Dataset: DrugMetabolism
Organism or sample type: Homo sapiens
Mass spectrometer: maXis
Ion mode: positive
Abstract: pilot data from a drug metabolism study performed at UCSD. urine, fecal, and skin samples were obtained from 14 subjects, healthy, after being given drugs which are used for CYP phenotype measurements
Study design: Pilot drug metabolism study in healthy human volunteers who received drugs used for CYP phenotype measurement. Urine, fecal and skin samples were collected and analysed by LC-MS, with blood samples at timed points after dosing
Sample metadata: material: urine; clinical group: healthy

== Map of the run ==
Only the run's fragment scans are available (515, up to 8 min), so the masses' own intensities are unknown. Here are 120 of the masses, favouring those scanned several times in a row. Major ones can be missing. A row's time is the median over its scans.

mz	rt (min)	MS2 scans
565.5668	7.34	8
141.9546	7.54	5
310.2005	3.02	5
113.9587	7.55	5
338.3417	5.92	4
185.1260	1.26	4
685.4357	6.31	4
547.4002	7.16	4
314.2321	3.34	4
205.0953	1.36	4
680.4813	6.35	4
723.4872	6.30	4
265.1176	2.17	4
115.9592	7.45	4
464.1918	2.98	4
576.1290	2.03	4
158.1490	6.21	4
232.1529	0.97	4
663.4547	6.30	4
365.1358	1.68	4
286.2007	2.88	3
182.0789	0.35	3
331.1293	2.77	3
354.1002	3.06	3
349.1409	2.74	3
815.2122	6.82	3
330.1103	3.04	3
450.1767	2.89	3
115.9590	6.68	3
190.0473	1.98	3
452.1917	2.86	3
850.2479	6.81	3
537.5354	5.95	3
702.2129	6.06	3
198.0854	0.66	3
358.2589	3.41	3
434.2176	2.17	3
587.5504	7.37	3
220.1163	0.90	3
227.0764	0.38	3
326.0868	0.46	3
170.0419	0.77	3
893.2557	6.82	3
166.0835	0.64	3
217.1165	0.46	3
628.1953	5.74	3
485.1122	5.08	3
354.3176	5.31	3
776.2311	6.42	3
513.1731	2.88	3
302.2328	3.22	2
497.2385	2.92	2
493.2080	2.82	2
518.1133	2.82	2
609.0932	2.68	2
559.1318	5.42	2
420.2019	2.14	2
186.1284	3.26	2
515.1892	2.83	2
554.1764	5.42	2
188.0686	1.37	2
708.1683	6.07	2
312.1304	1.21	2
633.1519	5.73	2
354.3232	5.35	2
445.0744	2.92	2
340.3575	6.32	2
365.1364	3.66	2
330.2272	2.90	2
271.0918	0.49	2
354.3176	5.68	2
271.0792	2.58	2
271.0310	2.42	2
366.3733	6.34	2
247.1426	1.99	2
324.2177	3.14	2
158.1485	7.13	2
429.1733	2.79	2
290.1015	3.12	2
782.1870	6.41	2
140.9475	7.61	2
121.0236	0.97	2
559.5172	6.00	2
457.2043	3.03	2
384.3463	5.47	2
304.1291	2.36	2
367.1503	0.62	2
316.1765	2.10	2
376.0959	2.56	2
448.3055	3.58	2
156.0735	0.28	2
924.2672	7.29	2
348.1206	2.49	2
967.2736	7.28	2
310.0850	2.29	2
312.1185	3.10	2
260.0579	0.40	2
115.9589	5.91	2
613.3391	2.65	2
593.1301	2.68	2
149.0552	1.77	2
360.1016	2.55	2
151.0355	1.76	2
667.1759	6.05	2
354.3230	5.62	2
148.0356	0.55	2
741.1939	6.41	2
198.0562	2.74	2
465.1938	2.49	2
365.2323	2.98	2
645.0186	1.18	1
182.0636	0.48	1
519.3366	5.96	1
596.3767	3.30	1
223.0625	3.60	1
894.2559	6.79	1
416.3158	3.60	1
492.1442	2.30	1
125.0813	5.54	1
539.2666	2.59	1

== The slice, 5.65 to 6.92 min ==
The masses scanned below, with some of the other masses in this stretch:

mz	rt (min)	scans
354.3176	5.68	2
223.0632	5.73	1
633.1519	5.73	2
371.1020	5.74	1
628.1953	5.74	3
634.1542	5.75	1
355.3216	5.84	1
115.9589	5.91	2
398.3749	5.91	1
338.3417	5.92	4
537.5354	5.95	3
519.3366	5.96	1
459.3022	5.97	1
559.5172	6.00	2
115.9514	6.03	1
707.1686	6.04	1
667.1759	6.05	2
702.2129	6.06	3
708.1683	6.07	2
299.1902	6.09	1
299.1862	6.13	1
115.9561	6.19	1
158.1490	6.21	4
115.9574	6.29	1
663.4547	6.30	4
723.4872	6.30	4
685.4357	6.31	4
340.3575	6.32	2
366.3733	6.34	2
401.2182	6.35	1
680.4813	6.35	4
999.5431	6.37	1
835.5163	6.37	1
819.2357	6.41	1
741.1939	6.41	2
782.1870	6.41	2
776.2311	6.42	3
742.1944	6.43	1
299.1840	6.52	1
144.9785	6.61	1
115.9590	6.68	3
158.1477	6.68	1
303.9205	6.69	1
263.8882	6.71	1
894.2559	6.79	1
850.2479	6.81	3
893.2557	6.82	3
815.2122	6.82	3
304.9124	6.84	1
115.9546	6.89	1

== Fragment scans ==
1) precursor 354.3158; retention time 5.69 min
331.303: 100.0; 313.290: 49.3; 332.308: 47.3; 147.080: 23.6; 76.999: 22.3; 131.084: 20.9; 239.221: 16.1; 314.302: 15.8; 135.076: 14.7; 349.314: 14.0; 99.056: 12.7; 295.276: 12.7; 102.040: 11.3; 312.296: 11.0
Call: By mass alone: 99.056 C4H7N2O+. Formula: undetermined. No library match.

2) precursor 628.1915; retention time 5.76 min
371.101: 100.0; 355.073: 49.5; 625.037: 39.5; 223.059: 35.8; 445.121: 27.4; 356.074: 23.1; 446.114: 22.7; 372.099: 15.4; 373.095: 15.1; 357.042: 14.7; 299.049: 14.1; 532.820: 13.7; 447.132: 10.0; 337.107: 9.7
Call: Tentative composition C27H34NO16+. A better scan would help confirm this. Estimated probability 0.82.
Peak formulas, by exact mass: 447.132 C15H27O15+ (loss of C12H7NO); 446.114 C14H24NO15+ (loss of C13H10O); 373.095 C12H21O13+; 357.042 C14H13O11+; 337.107 C20H17O5+; 223.059 C11H11O5+

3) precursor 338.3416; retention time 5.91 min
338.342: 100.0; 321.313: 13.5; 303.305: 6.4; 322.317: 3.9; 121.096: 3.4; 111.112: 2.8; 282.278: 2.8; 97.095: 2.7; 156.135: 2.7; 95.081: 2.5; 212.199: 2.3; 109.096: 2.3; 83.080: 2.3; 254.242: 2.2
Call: The ion is C22H44NO+. A better scan would help confirm this.

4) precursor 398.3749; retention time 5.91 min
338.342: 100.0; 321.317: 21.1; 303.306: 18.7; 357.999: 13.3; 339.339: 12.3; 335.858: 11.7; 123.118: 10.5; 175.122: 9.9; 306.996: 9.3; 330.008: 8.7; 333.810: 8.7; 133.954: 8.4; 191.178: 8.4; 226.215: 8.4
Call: By mass alone: 123.118 C9H15+. Formula candidates: C23H48N3O2+, score 0.23. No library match.

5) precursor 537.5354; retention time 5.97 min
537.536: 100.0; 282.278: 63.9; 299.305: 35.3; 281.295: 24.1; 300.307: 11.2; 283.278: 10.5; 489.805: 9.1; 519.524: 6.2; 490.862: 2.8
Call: Likely formula C34H68N2O2 ([M+H]+, ion C34H69N2O2+). A better scan would help confirm this. Estimated probability 0.72.
Candidates for C34H68N2O2 [M+H]+, with the chance of each: N-[2-(hexadecanoylamino)ethyl]hexadecanamide, CCCCCCCCCCCCCCCC(=O)NCCNC(=O)CCCCCCCCCCCCCCC 23%; 2-hexyl-N-[2-(2-hexyldecanoylamino)ethyl]decanamide, CCCCCCCCC(CCCCCC)C(=O)NCCNC(=O)C(CCCCCC)CCCCCCCC 4%; none of these 73%
Peak formulas, by exact mass: 537.536 C34H69N2O2+ (precursor); 519.524 C34H67N2O+ (loss of H2O); 299.305 C18H39N2O+; 282.278 C18H36NO+; 281.295 C18H37N2+

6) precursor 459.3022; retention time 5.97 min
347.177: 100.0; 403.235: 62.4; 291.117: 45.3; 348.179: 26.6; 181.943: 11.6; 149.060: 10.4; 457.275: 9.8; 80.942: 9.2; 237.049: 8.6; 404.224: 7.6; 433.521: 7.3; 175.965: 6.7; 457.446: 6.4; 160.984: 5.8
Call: Tentative composition C28H44O3P+. Estimated probability 0.76. Class: Benzene and substituted derivatives. A better scan would help confirm this.
Candidates for C28H43O3P [M+H]+, with the chance of each: bis(2,4-ditert-butylphenyl) hydrogen phosphite, CC(C)(C)c1ccc(OP(O)Oc2ccc(C(C)(C)C)cc2C(C)(C)C)c(C(C)(C)C)c1 32%; none of these 68%
Peak formulas, by exact mass: 403.235 C24H36O3P+ (loss of C4H8); 347.177 C20H28O3P+ (loss of C8H16)

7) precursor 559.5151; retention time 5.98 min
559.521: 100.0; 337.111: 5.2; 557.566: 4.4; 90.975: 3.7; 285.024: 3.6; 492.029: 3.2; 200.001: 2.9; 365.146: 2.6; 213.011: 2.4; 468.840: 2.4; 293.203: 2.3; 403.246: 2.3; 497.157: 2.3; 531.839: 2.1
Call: Appears at about the same time as scan 5, and together they fit one molecule, C34H68N2O2, as [M+H]+ there and [M+Na]+ here. The ion is then C34H68N2NaO2+.

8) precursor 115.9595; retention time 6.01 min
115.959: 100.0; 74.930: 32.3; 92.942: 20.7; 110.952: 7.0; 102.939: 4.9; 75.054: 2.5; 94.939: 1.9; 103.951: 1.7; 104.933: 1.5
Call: Likely inorganic or metal-containing ion. Estimated probability 0.80.

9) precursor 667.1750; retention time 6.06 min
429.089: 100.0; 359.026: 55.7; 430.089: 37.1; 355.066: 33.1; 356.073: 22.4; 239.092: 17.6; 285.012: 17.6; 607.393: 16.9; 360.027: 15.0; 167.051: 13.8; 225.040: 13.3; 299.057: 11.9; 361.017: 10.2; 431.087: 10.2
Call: Likely siloxane background ion. Estimated probability 0.95.

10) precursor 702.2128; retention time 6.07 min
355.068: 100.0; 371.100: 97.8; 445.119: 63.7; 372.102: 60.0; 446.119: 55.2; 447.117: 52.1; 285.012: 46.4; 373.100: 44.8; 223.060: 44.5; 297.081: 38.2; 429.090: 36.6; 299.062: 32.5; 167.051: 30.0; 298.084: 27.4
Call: Likely siloxane background ion. Estimated probability 0.95.

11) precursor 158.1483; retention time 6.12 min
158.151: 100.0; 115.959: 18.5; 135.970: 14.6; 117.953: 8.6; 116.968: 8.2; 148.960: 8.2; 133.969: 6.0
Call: Likely inorganic or metal-containing ion. A better scan would help confirm this. Estimated probability 0.66.

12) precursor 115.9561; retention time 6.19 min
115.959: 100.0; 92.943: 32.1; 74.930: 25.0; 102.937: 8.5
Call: Likely inorganic or metal-containing ion. Estimated probability 0.80.

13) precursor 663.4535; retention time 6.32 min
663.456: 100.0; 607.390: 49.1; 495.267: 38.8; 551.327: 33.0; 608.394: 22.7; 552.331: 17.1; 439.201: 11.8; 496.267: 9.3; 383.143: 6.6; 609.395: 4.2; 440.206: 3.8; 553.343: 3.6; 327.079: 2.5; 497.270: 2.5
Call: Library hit: Tris(2,4-di-tert-butylphenyl)phosphate; C42H63O4P; [M+H]+; CC(C)(C)c1ccc(OP(=O)(Oc2ccc(C(C)(C)C)cc2C(C)(C)C)Oc2ccc(C(C)(C)C)cc2C(C)(C)C)c(C(C)(C)C)c1. (Organic phosphoric acids and derivatives).
Peak formulas, by exact mass: 663.456 C42H64O4P+ (precursor); 607.390 C38H56O4P+ (loss of C4H8); 551.327 C34H48O4P+ (loss of C8H16); 495.267 C30H40O4P+ (loss of C12H24); 439.201 C26H32O4P+; 383.143 C22H24O4P+

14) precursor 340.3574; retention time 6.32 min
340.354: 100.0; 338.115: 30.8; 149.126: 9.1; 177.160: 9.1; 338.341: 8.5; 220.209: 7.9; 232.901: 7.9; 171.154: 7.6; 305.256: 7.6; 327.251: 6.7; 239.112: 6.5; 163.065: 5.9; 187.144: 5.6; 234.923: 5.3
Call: Tentative composition C22H46NO+. A better scan would help confirm this.

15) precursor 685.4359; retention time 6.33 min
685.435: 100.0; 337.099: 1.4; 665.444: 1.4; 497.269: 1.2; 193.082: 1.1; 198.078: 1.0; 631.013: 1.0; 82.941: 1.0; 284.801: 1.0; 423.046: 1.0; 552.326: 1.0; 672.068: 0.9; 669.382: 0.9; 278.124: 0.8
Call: Comes out with scan 13, and the two masses fit one molecule, C42H63O4P, as [M+H]+ there and [M+Na]+ here. That would make the ion C42H63NaO4P+.

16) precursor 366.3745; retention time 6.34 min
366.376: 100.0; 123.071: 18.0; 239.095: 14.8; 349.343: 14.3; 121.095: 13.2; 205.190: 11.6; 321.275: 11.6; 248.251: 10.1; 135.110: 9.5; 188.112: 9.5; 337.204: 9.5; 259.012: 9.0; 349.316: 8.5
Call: The ion is C24H48NO+. A better scan would help confirm this.

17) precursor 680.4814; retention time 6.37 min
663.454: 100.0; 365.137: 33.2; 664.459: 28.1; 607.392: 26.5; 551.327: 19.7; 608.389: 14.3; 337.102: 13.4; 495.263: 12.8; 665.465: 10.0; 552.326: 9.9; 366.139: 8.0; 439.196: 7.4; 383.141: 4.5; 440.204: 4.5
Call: Appears at about the same time as scan 13, and together they fit one molecule, C42H63O4P, as [M+H]+ there and [M+NH4]+ here. Tentatively Tris(2,4-di-tert-butylphenyl)phosphate, CC(C)(C)c1ccc(OP(=O)(Oc2ccc(C(C)(C)C)cc2C(C)(C)C)Oc2ccc(C(C)(C)C)cc2C(C)(C)C)c(C(C)(C)C)c1 (C42H63O4P, [M+NH4]+). Estimated probability 0.61.
Candidates for C42H63O4P [M+NH4]+, with the chance of each: Tris(2,4-di-tert-butylphenyl)phosphate, CC(C)(C)c1ccc(OP(=O)(Oc2ccc(C(C)(C)C)cc2C(C)(C)C)Oc2ccc(C(C)(C)C)cc2C(C)(C)C)c(C(C)(C)C)c1 61%; none of these 39%
Peak formulas, by exact mass: 663.454 C42H64O4P+ (loss of NH3); 608.389 C37H55NO4P+ (loss of C5H12); 607.392 C38H56O4P+ (loss of C4H11N); 552.326 C33H47NO4P+ (loss of C9H20); 551.327 C34H48O4P+ (loss of C8H19N); 495.263 C30H40O4P+ (loss of C12H27N); 383.141 C22H24O4P+

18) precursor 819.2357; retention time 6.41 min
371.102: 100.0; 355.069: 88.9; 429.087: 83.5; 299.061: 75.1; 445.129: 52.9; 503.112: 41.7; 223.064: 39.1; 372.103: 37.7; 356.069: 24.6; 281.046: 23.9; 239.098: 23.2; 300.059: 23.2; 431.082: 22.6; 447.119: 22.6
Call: Likely siloxane background ion. Estimated probability 0.95.

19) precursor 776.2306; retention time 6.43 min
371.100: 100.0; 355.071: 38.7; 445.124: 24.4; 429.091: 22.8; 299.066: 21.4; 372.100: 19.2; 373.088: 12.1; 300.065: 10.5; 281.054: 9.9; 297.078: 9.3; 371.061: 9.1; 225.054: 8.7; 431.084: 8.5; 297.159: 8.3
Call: Likely siloxane background ion. A better scan would help confirm this. Estimated probability 0.93.

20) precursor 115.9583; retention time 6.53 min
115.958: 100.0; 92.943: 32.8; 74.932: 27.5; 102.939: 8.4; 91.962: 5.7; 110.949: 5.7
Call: Likely inorganic or metal-containing ion. Estimated probability 0.80.

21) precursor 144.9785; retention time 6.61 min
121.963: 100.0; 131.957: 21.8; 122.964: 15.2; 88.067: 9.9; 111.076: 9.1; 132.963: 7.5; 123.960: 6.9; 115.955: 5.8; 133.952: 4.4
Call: Likely inorganic or metal-containing ion. A better scan would help confirm this. Estimated probability 0.70.

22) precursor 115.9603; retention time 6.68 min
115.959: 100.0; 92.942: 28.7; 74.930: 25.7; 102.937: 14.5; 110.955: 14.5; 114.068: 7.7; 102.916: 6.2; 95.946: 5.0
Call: Likely inorganic or metal-containing ion. Estimated probability 0.80.

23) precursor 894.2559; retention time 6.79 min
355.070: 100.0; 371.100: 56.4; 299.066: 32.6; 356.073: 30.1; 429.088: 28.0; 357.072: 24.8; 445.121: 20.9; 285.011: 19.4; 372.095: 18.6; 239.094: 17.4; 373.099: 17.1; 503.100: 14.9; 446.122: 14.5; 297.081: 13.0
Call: Likely siloxane background ion. A better scan would help confirm this. Estimated probability 0.93.

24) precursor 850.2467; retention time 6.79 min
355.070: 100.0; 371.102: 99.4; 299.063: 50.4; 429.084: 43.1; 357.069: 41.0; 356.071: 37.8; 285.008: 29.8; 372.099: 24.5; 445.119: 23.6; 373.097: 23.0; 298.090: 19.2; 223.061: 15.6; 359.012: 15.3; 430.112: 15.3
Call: Likely siloxane background ion. A better scan would help confirm this. Estimated probability 0.93.

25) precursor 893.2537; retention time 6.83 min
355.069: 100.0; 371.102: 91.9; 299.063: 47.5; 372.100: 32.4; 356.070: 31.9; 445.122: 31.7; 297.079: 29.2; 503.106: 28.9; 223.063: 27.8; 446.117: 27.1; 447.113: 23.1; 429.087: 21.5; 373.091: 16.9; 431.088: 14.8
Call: Likely siloxane background ion. A better scan would help confirm this. Estimated probability 0.93.

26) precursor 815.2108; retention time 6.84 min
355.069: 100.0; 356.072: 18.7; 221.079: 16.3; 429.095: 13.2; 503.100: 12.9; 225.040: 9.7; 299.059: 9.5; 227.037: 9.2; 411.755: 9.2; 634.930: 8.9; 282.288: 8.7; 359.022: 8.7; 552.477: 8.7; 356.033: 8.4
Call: Likely siloxane background ion. A better scan would help confirm this. Estimated probability 0.93.

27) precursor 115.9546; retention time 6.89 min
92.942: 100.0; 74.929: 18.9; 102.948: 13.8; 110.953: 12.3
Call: Likely inorganic or metal-containing ion. Estimated probability 0.80.

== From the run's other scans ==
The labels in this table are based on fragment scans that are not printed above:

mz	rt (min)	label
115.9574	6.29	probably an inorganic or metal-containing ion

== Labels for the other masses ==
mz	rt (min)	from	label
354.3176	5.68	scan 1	no label
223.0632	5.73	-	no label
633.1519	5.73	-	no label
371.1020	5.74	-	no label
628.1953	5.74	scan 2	tentatively C27H34NO16+
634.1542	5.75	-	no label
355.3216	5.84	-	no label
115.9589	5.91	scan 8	probably an inorganic or metal-containing ion
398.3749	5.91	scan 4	no label
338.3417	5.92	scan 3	probably C22H44NO+
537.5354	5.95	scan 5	probably C34H68N2O2 [M+H]+
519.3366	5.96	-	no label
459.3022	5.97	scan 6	tentatively C28H44O3P+
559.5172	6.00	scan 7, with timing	probably [M+Na]+ of the molecule that gives 537.5354 (C34H68N2O2)
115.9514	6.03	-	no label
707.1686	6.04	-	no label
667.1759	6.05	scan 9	probably a siloxane background ion
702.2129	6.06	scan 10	probably a siloxane background ion
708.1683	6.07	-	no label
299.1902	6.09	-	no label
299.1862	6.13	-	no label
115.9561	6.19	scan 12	probably an inorganic or metal-containing ion
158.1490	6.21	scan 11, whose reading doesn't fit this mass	no label
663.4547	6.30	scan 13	putatively Tris(2,4-di-tert-butylphenyl)phosphate, C42H63O4P [M+H]+, usually a lab contaminant
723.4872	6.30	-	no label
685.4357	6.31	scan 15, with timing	probably [M+Na]+ of the molecule that gives 663.4547 (putatively Tris(2,4-di-tert-butylphenyl)phosphate), usually a lab contaminant
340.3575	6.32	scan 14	tentatively C22H46NO+
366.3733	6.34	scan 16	probably C24H48NO+
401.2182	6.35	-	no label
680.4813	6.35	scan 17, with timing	probably [M+NH4]+ of the molecule that gives 663.4547 (putatively Tris(2,4-di-tert-butylphenyl)phosphate), usually a lab contaminant
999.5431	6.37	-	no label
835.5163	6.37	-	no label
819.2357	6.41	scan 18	probably a siloxane background ion
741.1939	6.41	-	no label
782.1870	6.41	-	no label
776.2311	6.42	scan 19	probably a siloxane background ion
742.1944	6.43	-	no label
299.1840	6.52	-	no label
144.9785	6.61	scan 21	probably an inorganic or metal-containing ion
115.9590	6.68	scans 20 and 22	probably an inorganic or metal-containing ion
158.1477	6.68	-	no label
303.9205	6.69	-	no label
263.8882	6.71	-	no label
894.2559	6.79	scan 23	probably a siloxane background ion
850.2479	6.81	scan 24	probably a siloxane background ion
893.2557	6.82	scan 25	probably a siloxane background ion
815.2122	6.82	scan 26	probably a siloxane background ion
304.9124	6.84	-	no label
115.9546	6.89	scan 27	probably an inorganic or metal-containing ion

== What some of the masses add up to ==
- At 5.95 min, 2 masses probably come from one molecule, C34H68N2O2: 537.5354 [M+H]+ and 559.5172 [M+Na]+.
- At 6.30 min, 3 masses probably come from one molecule, putatively Tris(2,4-di-tert-butylphenyl)phosphate (C42H63O4P), usually a lab contaminant: 663.4547 [M+H]+, 685.4357 [M+Na]+ and 680.4813 [M+NH4]+.